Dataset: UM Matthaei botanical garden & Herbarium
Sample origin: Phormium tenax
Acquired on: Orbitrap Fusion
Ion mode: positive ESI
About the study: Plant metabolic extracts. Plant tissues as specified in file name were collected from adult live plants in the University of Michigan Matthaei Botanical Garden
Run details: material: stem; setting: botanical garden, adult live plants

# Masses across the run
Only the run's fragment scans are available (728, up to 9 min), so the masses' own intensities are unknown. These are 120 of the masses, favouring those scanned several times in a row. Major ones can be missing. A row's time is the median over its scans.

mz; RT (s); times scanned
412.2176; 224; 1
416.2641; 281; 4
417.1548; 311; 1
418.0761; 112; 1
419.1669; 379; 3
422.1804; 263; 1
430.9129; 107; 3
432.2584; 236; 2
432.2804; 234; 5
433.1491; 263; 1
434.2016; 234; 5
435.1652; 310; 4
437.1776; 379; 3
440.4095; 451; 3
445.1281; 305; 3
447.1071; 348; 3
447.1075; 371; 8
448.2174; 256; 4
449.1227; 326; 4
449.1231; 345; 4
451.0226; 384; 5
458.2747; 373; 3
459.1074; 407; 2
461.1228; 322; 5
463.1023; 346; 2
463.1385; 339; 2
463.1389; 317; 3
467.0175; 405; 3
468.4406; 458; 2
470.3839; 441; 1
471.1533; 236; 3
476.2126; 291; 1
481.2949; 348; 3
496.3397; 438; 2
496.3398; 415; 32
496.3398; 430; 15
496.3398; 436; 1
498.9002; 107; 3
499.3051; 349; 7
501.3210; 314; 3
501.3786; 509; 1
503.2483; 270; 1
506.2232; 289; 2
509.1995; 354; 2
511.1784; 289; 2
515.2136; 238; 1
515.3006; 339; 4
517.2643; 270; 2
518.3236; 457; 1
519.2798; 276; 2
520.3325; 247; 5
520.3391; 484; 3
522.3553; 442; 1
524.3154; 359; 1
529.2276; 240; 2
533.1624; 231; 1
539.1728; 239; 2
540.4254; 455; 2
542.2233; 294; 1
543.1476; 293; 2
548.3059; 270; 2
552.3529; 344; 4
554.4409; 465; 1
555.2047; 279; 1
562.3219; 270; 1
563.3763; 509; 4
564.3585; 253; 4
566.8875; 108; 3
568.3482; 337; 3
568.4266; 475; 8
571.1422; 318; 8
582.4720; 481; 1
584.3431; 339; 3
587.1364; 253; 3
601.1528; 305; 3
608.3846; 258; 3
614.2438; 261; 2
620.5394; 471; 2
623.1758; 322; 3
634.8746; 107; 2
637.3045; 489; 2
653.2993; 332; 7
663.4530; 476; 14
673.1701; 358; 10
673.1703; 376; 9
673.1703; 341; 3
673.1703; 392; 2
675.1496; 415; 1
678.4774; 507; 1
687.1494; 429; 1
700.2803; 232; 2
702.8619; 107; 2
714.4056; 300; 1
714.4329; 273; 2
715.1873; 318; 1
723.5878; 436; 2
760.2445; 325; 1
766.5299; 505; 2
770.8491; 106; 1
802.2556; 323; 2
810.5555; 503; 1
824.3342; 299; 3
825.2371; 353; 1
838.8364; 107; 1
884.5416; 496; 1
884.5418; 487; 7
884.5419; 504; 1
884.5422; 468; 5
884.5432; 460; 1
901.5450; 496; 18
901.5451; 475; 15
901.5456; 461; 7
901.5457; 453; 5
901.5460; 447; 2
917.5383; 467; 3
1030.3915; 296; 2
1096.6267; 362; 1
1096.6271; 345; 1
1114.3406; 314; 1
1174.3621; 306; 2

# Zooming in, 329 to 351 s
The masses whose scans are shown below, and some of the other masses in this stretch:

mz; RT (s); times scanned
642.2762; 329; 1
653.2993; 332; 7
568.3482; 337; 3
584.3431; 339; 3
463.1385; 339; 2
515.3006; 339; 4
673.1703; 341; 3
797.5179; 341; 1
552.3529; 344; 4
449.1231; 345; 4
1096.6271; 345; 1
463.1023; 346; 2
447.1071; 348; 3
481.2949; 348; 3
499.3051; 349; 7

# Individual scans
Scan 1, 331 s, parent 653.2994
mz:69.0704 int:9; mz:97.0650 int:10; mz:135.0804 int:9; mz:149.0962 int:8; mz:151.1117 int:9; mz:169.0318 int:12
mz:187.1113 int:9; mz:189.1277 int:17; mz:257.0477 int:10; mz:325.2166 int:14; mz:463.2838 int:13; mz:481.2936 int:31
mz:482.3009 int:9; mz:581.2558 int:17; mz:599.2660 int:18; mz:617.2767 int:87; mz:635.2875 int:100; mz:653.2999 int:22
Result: Ranked ion formulas (unconfirmed): C34H45N4O7S+ 0.09. Mass differences fit H2O to 635.2875, 2 H2O to 617.2767, 3 H2O to 599.2660. Small ions: 149.0962 C10H13O+, 97.0650 C6H9O+, 69.0704 C5H9+.

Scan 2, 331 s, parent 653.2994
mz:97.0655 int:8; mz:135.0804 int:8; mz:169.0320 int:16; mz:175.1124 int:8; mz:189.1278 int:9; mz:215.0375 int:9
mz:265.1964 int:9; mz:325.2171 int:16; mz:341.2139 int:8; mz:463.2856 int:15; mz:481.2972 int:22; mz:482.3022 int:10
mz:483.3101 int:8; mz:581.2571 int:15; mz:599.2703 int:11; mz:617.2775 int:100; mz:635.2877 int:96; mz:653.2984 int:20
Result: Ranked ion formulas (unconfirmed): C34H45N4O7S+ 0.10. Mass differences fit H2O to 635.2877, 2 H2O to 617.2775, 3 H2O to 599.2703. Small ions: 97.0655 C6H9O+.

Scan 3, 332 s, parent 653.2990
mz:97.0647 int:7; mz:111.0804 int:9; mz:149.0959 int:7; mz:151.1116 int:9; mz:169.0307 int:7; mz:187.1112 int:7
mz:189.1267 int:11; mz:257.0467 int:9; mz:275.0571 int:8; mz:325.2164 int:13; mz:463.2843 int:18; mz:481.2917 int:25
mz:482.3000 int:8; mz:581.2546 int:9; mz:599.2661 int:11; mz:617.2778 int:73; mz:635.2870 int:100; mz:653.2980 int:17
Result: Mass differences fit H2O to 635.2870, 2 H2O to 617.2778, 3 H2O to 599.2661.

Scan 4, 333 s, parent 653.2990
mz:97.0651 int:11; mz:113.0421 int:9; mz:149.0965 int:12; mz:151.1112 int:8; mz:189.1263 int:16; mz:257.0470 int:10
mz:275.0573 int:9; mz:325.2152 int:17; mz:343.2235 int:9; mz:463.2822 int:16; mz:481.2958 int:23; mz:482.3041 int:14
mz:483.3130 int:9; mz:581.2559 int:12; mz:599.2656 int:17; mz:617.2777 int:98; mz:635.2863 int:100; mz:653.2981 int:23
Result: Mass differences fit 2 H2O to 617.2777, 3 H2O to 599.2656. Small ions: 149.0965 C10H13O+, 97.0651 C6H9O+.

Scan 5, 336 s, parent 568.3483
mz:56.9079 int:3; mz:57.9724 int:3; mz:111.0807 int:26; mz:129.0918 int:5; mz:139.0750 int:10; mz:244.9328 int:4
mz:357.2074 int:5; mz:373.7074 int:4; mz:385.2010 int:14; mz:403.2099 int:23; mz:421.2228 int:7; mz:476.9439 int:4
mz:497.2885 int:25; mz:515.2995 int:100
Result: Ion C30H50NO9+, likely [M+NH4]+ of C30H46O9; structure open.
Peak assignments: 111.0807 C7H11O+; 129.0918 C7H13O2+; 139.0750 C8H11O2+; 421.2228 C23H33O7+; 497.2885 C30H41O6+; 515.2995 C30H43O7+ loss of 2 H2O + NH3

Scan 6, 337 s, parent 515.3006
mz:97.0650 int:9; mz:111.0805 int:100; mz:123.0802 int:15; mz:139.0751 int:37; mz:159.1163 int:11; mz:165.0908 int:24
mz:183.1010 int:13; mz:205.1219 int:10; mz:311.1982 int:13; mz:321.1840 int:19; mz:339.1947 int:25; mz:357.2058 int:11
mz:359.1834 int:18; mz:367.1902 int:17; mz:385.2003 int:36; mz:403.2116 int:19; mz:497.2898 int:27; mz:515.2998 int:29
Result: Elutes with scan 5, and together they fit one molecule, C30H46O9, as [M+NH4]+ there and [M+H-2H2O]+ here. From this scan alone: Likely Cucurbitacin I, CC(C)(O)C=CC(=O)C(C)(O)C1C(O)CC2(C)C3CC=C4C(C=C(O)C(=O)C4(C)C)C3(C)C(=O)CC12C or a close isomer (C30H42O7, [M+H]+).
Structure candidates, most likely first: 44% Cucurbitacin I, CC(C)(O)C=CC(=O)C(C)(O)C1C(O)CC2(C)C3CC=C4C(C=C(O)C(=O)C4(C)C)C3(C)C(=O)CC12C as [M+H]+; 4% 25-deacetylcucurbitacin A, CC(C)(O)C=CC(=O)C(C)(O)C1C(O)CC2(C)C3CC=C4C(CC(O)C(=O)C4(C)C)C3(CO)C(=O)CC12C as [M+H-H2O]+; 52% something else
Peak assignments: 97.0650 C6H9O+; 111.0805 C7H11O+; 123.0802 C8H11O+; 139.0751 C8H11O2+; 159.1163 C12H15+; 165.0908 C10H13O2+; 183.1010 C10H15O3+; 205.1219 C13H17O2+; 321.1840 C22H25O2+; 339.1947 C22H27O3+; 357.2058 C22H29O4+; 367.1902 C23H27O4+; 385.2003 C23H29O5+; 403.2116 C23H31O6+; 497.2898 C30H41O6+ loss of H2O; 515.2998 C30H43O7+ (precursor)

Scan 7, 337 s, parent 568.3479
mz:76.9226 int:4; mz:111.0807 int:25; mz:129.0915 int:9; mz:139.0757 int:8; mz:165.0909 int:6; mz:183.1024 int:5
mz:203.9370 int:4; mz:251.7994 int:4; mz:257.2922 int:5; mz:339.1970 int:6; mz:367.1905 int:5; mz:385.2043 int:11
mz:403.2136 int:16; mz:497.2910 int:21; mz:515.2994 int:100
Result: Ion C30H50NO9+, likely [M+NH4]+ of C30H46O9; structure open.
Peak assignments: 111.0807 C7H11O+; 129.0915 C7H13O2+; 139.0757 C8H11O2+; 165.0909 C10H13O2+; 183.1024 C10H15O3+; 497.2910 C30H41O6+; 515.2994 C30H43O7+ loss of 2 H2O + NH3

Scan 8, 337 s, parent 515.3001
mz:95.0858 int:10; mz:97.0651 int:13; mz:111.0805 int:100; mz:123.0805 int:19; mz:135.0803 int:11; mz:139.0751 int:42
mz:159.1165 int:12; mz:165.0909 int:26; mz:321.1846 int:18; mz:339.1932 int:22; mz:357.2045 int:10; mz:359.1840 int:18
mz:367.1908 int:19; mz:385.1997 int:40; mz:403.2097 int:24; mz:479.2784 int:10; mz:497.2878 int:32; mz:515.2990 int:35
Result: Appears at about the same time as scan 5, and the two masses fit one molecule, C30H46O9, as [M+NH4]+ there and [M+H-2H2O]+ here. From this scan alone: Likely Cucurbitacin I, CC(C)(O)C=CC(=O)C(C)(O)C1C(O)CC2(C)C3CC=C4C(C=C(O)C(=O)C4(C)C)C3(C)C(=O)CC12C or a close isomer (C30H42O7, [M+H]+).
Structure candidates, most likely first: 44% Cucurbitacin I, CC(C)(O)C=CC(=O)C(C)(O)C1C(O)CC2(C)C3CC=C4C(C=C(O)C(=O)C4(C)C)C3(C)C(=O)CC12C as [M+H]+; 4% 25-deacetylcucurbitacin A, CC(C)(O)C=CC(=O)C(C)(O)C1C(O)CC2(C)C3CC=C4C(CC(O)C(=O)C4(C)C)C3(CO)C(=O)CC12C as [M+H-H2O]+; 52% something else
Peak assignments: 95.0858 C7H11+; 97.0651 C6H9O+; 111.0805 C7H11O+; 123.0805 C8H11O+; 135.0803 C9H11O+; 139.0751 C8H11O2+; 159.1165 C12H15+; 165.0909 C10H13O2+; 321.1846 C22H25O2+; 357.2045 C22H29O4+; 359.1840 C21H27O5+; 367.1908 C23H27O4+; 385.1997 C23H29O5+; 479.2784 C30H39O5+ loss of 2 H2O; 497.2878 C30H41O6+ loss of H2O; 515.2990 C30H43O7+ (precursor)

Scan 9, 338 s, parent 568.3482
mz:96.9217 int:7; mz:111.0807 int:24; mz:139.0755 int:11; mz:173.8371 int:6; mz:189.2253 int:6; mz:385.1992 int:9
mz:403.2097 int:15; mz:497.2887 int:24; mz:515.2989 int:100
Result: Ion C30H50NO9+, likely [M+NH4]+ of C30H46O9; structure open.
Peak assignments: 111.0807 C7H11O+; 139.0755 C8H11O2+; 497.2887 C30H41O6+; 515.2989 C30H43O7+ loss of 2 H2O + NH3

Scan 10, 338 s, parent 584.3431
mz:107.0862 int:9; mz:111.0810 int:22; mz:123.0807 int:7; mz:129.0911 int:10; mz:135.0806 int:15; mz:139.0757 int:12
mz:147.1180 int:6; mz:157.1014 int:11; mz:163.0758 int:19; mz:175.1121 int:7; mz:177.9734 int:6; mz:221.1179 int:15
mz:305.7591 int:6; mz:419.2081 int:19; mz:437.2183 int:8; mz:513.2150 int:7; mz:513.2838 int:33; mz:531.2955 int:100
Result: Ion C30H50NO10+, likely [M+NH4]+ of C30H46O10; structure open.
Peak assignments: 107.0862 C8H11+; 111.0810 C7H11O+; 123.0807 C8H11O+; 129.0911 C7H13O2+; 135.0806 C9H11O+; 139.0757 C8H11O2+; 157.1014 C12H13+; 163.0758 C10H11O2+; 175.1121 C12H15O+; 221.1179 C13H17O3+; 437.2183 C23H33O8+; 513.2838 C30H41O7+; 531.2955 C30H43O8+ loss of 2 H2O + NH3

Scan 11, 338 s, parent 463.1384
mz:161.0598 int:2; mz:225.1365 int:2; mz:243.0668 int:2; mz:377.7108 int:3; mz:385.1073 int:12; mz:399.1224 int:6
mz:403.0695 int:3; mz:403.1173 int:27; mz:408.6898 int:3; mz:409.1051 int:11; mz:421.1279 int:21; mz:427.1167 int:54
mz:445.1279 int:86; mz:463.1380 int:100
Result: Ion C26H23O8+, likely [M+H]+ of C26H22O8; structure open.
Structure candidates for C26H22O8 [M+H]+, most likely first: 46% CC(=O)c1c(C)c(-c2c(C)c(C(C)=O)c(O)c3c(O)cc(O)cc23)c2cc(O)cc(O)c2c1O; 54% something else
Peak assignments: 385.1073 C24H17O5+ loss of C2H6O3; 399.1224 C25H19O5+ loss of CH2O2 + H2O; 403.1173 C24H19O6+ loss of C2H4O2; 421.1279 C24H21O7+ loss of C2H2O; 427.1167 C26H19O6+ loss of 2 H2O; 445.1279 C26H21O7+ loss of H2O; 463.1380 C26H23O8+ (precursor)

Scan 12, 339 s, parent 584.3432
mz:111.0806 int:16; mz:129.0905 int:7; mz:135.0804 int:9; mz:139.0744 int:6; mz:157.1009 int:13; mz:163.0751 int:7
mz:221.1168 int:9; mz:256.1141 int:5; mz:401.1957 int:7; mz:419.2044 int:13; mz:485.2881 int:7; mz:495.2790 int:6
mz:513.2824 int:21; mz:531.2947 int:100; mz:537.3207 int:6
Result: Ion C30H50NO10+, likely [M+NH4]+ of C30H46O10; structure open.
Peak assignments: 111.0806 C7H11O+; 129.0905 C7H13O2+; 135.0804 C9H11O+; 157.1009 C12H13+; 163.0751 C10H11O2+; 221.1168 C13H17O3+; 485.2881 C29H41O6+; 531.2947 C30H43O8+ loss of 2 H2O + NH3

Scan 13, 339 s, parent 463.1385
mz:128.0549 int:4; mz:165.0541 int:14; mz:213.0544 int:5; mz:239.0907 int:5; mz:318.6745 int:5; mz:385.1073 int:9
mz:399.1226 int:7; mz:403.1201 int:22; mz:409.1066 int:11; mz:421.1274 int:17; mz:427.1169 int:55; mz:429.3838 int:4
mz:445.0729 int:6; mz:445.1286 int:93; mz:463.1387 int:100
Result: Ion C26H23O8+, likely [M+H]+ of C26H22O8; structure open.
Structure candidates for C26H22O8 [M+H]+, most likely first: 46% CC(=O)c1c(C)c(-c2c(C)c(C(C)=O)c(O)c3c(O)cc(O)cc23)c2cc(O)cc(O)c2c1O; 54% something else
Peak assignments: 165.0541 C9H9O3+; 213.0544 C13H9O3+; 239.0907 C12H15O5+; 385.1073 C24H17O5+ loss of C2H6O3; 399.1226 C25H19O5+ loss of CH2O2 + H2O; 403.1201 C24H19O6+ loss of C2H4O2; 409.1066 C26H17O5+ loss of 3 H2O; 421.1274 C24H21O7+ loss of C2H2O; 427.1169 C26H19O6+ loss of 2 H2O; 445.1286 C26H21O7+ loss of H2O; 463.1387 C26H23O8+ (precursor)

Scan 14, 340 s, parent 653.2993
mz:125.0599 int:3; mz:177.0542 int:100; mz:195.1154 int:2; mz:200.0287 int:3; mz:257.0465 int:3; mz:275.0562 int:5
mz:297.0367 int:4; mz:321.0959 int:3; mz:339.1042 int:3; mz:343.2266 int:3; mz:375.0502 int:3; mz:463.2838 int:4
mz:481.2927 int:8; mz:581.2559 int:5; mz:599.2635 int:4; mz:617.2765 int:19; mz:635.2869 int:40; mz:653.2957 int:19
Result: Mass differences fit H2O to 635.2869, 2 H2O to 617.2765.

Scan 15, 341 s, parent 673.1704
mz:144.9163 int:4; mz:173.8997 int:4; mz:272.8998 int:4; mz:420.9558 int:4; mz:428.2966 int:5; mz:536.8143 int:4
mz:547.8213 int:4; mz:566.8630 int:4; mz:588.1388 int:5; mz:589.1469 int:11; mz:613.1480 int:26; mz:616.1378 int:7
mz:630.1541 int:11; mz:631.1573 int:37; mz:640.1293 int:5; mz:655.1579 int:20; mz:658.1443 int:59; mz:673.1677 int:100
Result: Ion C39H29O11+, likely [M+H]+ of C39H28O11; structure open.
Structure candidates for C39H28O11 [M+H]+, most likely first: 9% CC(=O)c1c(C)cc2c(=O)c3c4c(=O)c5c(c(=O)c4c4c(=O)c6cc(C)c(C(C)=O)c(O)c6c(=O)c4c3c(=O)c2c1O)CC(C(C)=O)C(C)C5 (in silico); 6% CC(=O)c1c(C)cc2c(=O)c3c4c(=O)c5cc(C)c(C(C)=O)c(O)c5c(=O)c4c4c(=O)c5c(c(=O)c4c3c(=O)c2c1O)CC(C)C(C(C)=O)C5 (in silico); 4% CC(=O)c1c(C)cc2c(=O)c3c(c(=O)c2c1O)c1c(=O)c2c(c(=O)c1c1c(=O)c4cc(C)c(C(C)=O)c(O)c4c(=O)c13)CC(C(C)=O)C(C)C2 (in silico); 81% something else
Peak assignments: 589.1469 C35H25O9+ loss of C4H4O2; 613.1480 C37H25O9+ loss of C2H4O2; 616.1378 C36H24O10+•; 630.1541 C37H26O10+•; 631.1573 C37H27O10+ loss of C2H2O; 655.1579 C39H27O10+ loss of H2O; 658.1443 C38H26O11+•; 673.1677 C39H29O11+ (precursor)

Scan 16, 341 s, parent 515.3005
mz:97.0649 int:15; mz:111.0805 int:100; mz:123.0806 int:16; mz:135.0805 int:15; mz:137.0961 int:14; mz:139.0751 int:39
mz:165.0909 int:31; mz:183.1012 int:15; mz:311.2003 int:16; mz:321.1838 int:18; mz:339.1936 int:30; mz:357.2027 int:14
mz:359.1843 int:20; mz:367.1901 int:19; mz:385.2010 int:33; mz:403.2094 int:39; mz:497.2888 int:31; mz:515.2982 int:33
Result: Comes out with scan 5, and together they fit one molecule, C30H46O9, as [M+NH4]+ there and [M+H-2H2O]+ here. Going by this scan only: Likely Cucurbitacin I, CC(C)(O)C=CC(=O)C(C)(O)C1C(O)CC2(C)C3CC=C4C(C=C(O)C(=O)C4(C)C)C3(C)C(=O)CC12C or a close isomer (C30H42O7, [M+H]+). Class: Steroids and steroid derivatives.
Structure candidates, most likely first: 44% Cucurbitacin I, CC(C)(O)C=CC(=O)C(C)(O)C1C(O)CC2(C)C3CC=C4C(C=C(O)C(=O)C4(C)C)C3(C)C(=O)CC12C as [M+H]+; 4% 25-deacetylcucurbitacin A, CC(C)(O)C=CC(=O)C(C)(O)C1C(O)CC2(C)C3CC=C4C(CC(O)C(=O)C4(C)C)C3(CO)C(=O)CC12C as [M+H-H2O]+; 52% something else
Peak assignments: 97.0649 C6H9O+; 111.0805 C7H11O+; 123.0806 C8H11O+; 135.0805 C9H11O+; 137.0961 C9H13O+; 139.0751 C8H11O2+; 165.0909 C10H13O2+; 183.1012 C10H15O3+; 311.2003 C21H27O2+; 321.1838 C22H25O2+; 359.1843 C21H27O5+; 367.1901 C23H27O4+; 385.2010 C23H29O5+; 497.2888 C30H41O6+ loss of H2O; 515.2982 C30H43O7+ (precursor)

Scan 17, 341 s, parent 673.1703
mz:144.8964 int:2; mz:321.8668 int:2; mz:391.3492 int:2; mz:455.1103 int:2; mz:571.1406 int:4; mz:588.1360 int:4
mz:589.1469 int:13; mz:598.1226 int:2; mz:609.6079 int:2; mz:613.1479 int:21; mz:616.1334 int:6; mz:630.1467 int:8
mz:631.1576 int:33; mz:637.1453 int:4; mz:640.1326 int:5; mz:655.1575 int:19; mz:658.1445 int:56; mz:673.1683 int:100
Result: Ion C39H29O11+, likely [M+H]+ of C39H28O11; structure open. Class: Phenanthrenes and derivatives.
Structure candidates for C39H28O11 [M+H]+, most likely first: 9% CC(=O)c1c(C)cc2c(=O)c3c4c(=O)c5c(c(=O)c4c4c(=O)c6cc(C)c(C(C)=O)c(O)c6c(=O)c4c3c(=O)c2c1O)CC(C(C)=O)C(C)C5 (in silico); 6% CC(=O)c1c(C)cc2c(=O)c3c4c(=O)c5cc(C)c(C(C)=O)c(O)c5c(=O)c4c4c(=O)c5c(c(=O)c4c3c(=O)c2c1O)CC(C)C(C(C)=O)C5 (in silico); 4% CC(=O)c1c(C)cc2c(=O)c3c(c(=O)c2c1O)c1c(=O)c2c(c(=O)c1c1c(=O)c4cc(C)c(C(C)=O)c(O)c4c(=O)c13)CC(C(C)=O)C(C)C2 (in silico); 81% something else
Peak assignments: 571.1406 C35H23O8+; 589.1469 C35H25O9+ loss of C4H4O2; 613.1479 C37H25O9+ loss of C2H4O2; 631.1576 C37H27O10+ loss of C2H2O; 655.1575 C39H27O10+ loss of H2O; 658.1445 C38H26O11+•; 673.1683 C39H29O11+ (precursor)

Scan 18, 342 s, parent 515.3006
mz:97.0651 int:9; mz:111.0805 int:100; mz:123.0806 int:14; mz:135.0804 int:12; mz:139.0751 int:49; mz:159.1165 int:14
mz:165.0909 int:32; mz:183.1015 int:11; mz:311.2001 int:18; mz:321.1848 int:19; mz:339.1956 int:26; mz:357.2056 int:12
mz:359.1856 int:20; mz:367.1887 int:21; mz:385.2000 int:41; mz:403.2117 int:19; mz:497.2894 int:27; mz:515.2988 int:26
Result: Comes out with scan 5, and together they fit one molecule, C30H46O9, as [M+NH4]+ there and [M+H-2H2O]+ here. The ion is then C30H43O7+.
Peak assignments: 97.0651 C6H9O+; 111.0805 C7H11O+; 123.0806 C8H11O+; 135.0804 C9H11O+; 139.0751 C8H11O2+; 159.1165 C12H15+; 165.0909 C10H13O2+; 183.1015 C10H15O3+; 311.2001 C21H27O2+; 321.1848 C22H25O2+; 339.1956 C22H27O3+; 357.2056 C22H29O4+; 359.1856 C21H27O5+; 385.2000 C23H29O5+; 403.2117 C23H31O6+; 497.2894 C30H41O6+ loss of H2O; 515.2988 C30H43O7+ (precursor)

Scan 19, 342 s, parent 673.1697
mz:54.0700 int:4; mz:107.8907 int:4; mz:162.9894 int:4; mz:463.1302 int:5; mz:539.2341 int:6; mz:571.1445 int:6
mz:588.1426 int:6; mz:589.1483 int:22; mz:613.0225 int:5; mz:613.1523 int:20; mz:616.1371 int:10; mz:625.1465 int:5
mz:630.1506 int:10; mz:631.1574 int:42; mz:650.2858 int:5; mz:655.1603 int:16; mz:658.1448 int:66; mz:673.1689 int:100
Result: Ion C39H29O11+, likely [M+H]+ of C39H28O11; structure open.
Structure candidates for C39H28O11 [M+H]+, most likely first: 9% CC(=O)c1c(C)cc2c(=O)c3c4c(=O)c5c(c(=O)c4c4c(=O)c6cc(C)c(C(C)=O)c(O)c6c(=O)c4c3c(=O)c2c1O)CC(C(C)=O)C(C)C5 (in silico); 6% CC(=O)c1c(C)cc2c(=O)c3c4c(=O)c5cc(C)c(C(C)=O)c(O)c5c(=O)c4c4c(=O)c5c(c(=O)c4c3c(=O)c2c1O)CC(C)C(C(C)=O)C5 (in silico); 4% CC(=O)c1c(C)cc2c(=O)c3c(c(=O)c2c1O)c1c(=O)c2c(c(=O)c1c1c(=O)c4cc(C)c(C(C)=O)c(O)c4c(=O)c13)CC(C(C)=O)C(C)C2 (in silico); 81% something else
Peak assignments: 589.1483 C35H25O9+ loss of C4H4O2; 613.1523 C37H25O9+ loss of C2H4O2; 616.1371 C36H24O10+•; 630.1506 C37H26O10+•; 631.1574 C37H27O10+ loss of C2H2O; 655.1603 C39H27O10+ loss of H2O; 658.1448 C38H26O11+•; 673.1689 C39H29O11+ (precursor)

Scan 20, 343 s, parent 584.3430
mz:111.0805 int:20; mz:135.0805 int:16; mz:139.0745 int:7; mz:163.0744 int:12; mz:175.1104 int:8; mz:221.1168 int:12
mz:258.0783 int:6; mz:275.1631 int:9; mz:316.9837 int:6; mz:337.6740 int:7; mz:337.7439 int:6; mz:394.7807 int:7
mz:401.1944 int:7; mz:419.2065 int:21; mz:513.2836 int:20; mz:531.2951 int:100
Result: Ion C30H50NO10+, likely [M+NH4]+ of C30H46O10; structure open.
Peak assignments: 111.0805 C7H11O+; 135.0805 C9H11O+; 139.0745 C8H11O2+; 221.1168 C13H17O3+; 275.1631 C17H23O3+; 513.2836 C30H41O7+; 531.2951 C30H43O8+ loss of 2 H2O + NH3

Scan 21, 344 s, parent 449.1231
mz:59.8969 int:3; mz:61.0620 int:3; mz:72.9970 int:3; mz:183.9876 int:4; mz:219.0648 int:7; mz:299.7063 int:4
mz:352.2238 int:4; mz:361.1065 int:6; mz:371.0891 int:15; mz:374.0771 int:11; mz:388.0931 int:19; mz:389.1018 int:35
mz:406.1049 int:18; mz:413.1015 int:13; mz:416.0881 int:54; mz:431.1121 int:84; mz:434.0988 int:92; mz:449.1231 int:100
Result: Ion C25H21O8+, likely [M+H]+ of C25H20O8; structure open.
Peak assignments: 219.0648 C12H11O4+; 361.1065 C22H17O5+ loss of C3H4O3; 374.0771 C22H14O6+•; 388.0931 C23H16O6+•; 389.1018 C23H17O6+ loss of C2H4O2; 406.1049 C23H18O7+•; 413.1015 C25H17O6+ loss of 2 H2O; 416.0881 C24H16O7+•; 431.1121 C25H19O7+ loss of H2O; 434.0988 C24H18O8+•; 449.1231 C25H21O8+ (precursor)

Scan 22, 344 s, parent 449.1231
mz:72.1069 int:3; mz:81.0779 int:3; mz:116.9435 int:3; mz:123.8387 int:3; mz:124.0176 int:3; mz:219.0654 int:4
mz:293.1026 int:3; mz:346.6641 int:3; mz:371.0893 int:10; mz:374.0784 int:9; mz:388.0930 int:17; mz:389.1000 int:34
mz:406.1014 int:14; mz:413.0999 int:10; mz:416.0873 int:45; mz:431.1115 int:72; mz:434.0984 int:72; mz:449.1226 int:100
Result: Ion C25H21O8+, likely [M+H]+ of C25H20O8; structure open.
Peak assignments: 219.0654 C12H11O4+; 374.0784 C22H14O6+•; 388.0930 C23H16O6+•; 416.0873 C24H16O7+•; 431.1115 C25H19O7+ loss of H2O; 434.0984 C24H18O8+•; 449.1226 C25H21O8+ (precursor)

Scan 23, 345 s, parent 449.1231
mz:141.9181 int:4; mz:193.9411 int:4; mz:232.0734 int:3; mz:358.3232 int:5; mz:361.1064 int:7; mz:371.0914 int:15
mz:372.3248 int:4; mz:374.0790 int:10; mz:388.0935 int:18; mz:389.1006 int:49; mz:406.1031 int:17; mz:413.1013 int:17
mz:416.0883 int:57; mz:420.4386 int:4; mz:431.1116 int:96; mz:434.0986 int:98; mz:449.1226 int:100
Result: Ion C25H21O8+, likely [M+H]+ of C25H20O8; structure open.
Peak assignments: 361.1064 C22H17O5+ loss of C3H4O3; 371.0914 C23H15O5+ loss of C2H6O3; 374.0790 C22H14O6+•; 388.0935 C23H16O6+•; 389.1006 C23H17O6+ loss of C2H4O2; 406.1031 C23H18O7+•; 413.1013 C25H17O6+ loss of 2 H2O; 416.0883 C24H16O7+•; 431.1116 C25H19O7+ loss of H2O; 434.0986 C24H18O8+•; 449.1226 C25H21O8+ (precursor)

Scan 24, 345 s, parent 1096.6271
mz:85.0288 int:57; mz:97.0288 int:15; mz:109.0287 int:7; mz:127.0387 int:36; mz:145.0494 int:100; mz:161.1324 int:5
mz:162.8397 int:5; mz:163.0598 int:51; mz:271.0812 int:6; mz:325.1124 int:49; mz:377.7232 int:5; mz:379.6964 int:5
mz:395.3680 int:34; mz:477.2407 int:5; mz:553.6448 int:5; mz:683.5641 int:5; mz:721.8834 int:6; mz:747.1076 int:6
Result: Ion C53H94NO22+, likely [M+NH4]+ of C53H90O22; structure open.
Peak assignments: 85.0288 C4H5O2+; 97.0288 C5H5O2+; 109.0287 C6H5O2+; 127.0387 C6H7O3+; 145.0494 C6H9O4+; 161.1324 C12H17+; 163.0598 C6H11O5+; 271.0812 C12H15O7+; 325.1124 C12H21O10+; 395.3680 C29H47+; 477.2407 C33H33O3+; 683.5641 C44H75O5+

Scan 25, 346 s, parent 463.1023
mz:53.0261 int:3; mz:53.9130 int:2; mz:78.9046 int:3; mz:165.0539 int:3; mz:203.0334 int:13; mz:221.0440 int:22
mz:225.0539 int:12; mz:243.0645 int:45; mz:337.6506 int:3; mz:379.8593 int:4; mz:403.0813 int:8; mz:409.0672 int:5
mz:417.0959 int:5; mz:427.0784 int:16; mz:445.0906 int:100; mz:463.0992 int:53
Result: Ranked ion formulas (unconfirmed): C23H20NaO9+ 0.09. Mass differences fit H2O to 445.0906.

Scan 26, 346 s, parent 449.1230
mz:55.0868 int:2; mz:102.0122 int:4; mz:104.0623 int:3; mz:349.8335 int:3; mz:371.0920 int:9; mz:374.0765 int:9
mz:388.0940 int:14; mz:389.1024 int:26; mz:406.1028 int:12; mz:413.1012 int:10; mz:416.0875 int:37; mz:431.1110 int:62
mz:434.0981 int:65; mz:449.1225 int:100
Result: Ion C25H21O8+, likely [M+H]+ of C25H20O8; structure open.
Peak assignments: 371.0920 C23H15O5+ loss of C2H6O3; 388.0940 C23H16O6+•; 389.1024 C23H17O6+ loss of C2H4O2; 413.1012 C25H17O6+ loss of 2 H2O; 416.0875 C24H16O7+•; 431.1110 C25H19O7+ loss of H2O; 434.0981 C24H18O8+•; 449.1225 C25H21O8+ (precursor)

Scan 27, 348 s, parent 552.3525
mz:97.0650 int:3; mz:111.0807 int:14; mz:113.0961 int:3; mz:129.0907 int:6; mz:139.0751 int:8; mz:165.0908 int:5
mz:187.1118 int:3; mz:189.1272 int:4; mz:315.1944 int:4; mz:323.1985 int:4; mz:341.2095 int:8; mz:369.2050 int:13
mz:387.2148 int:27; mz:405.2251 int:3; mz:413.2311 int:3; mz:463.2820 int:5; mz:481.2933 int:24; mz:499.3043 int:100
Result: Ion C30H50NO8+, likely [M+NH4]+ of C30H46O8; structure open.
Structure candidates for C30H46O8 [M+NH4]+, most likely first: 14% Cucurbitacin H, CC1(C)C(=O)C(O)CC2C1=CCC1C2(C)C(=O)CC2(C)C(C(C)(O)C(=O)CC(O)C(C)(C)O)C(O)CC12C; 86% something else
Peak assignments: 111.0807 C7H11O+; 129.0907 C7H13O2+; 139.0751 C8H11O2+; 165.0908 C10H13O2+; 481.2933 C30H41O5+; 499.3043 C30H43O6+ loss of 2 H2O + NH3

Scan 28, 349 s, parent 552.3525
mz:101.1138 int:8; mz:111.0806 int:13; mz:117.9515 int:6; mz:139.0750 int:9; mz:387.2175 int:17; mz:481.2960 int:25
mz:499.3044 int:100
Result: Ion C30H50NO8+, likely [M+NH4]+ of C30H46O8; structure open.
Structure candidates for C30H46O8 [M+NH4]+, most likely first: 14% Cucurbitacin H, CC1(C)C(=O)C(O)CC2C1=CCC1C2(C)C(=O)CC2(C)C(C(C)(O)C(=O)CC(O)C(C)(C)O)C(O)CC12C; 86% something else
Peak assignments: 111.0806 C7H11O+; 139.0750 C8H11O2+; 481.2960 C30H41O5+; 499.3044 C30H43O6+ loss of 2 H2O + NH3

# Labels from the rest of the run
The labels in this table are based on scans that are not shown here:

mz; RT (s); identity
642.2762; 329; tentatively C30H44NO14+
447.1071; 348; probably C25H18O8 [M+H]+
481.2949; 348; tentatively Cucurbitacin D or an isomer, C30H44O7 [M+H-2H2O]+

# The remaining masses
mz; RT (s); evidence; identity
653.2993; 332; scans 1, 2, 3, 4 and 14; not assigned
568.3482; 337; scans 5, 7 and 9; probably C30H46O9 [M+NH4]+
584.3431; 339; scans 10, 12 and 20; probably C30H46O10 [M+NH4]+
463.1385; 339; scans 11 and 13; probably C26H22O8 [M+H]+
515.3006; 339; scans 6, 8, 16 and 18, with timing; likely Cucurbitacin I or an isomer, C30H42O7 [M+H]+, though it may just be [M+H-2H2O]+ of the molecule that gives 568.3482 (C30H46O9)
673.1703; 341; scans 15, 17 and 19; probably C39H28O11 [M+H]+
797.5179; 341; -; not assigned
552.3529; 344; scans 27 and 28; probably C30H46O8 [M+NH4]+
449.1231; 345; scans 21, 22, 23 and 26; probably C25H20O8 [M+H]+
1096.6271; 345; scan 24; probably C53H90O22 [M+NH4]+
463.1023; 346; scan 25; not assigned
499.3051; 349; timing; probably [M+H-H2O]+ of the molecule that gives 481.2949 (tentatively Cucurbitacin D or an isomer)

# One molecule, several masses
- At 348 s, 2 masses probably come from one molecule, tentatively Cucurbitacin D or an isomer (C30H44O7): 481.2949 [M+H-2H2O]+ and 499.3051 [M+H-H2O]+.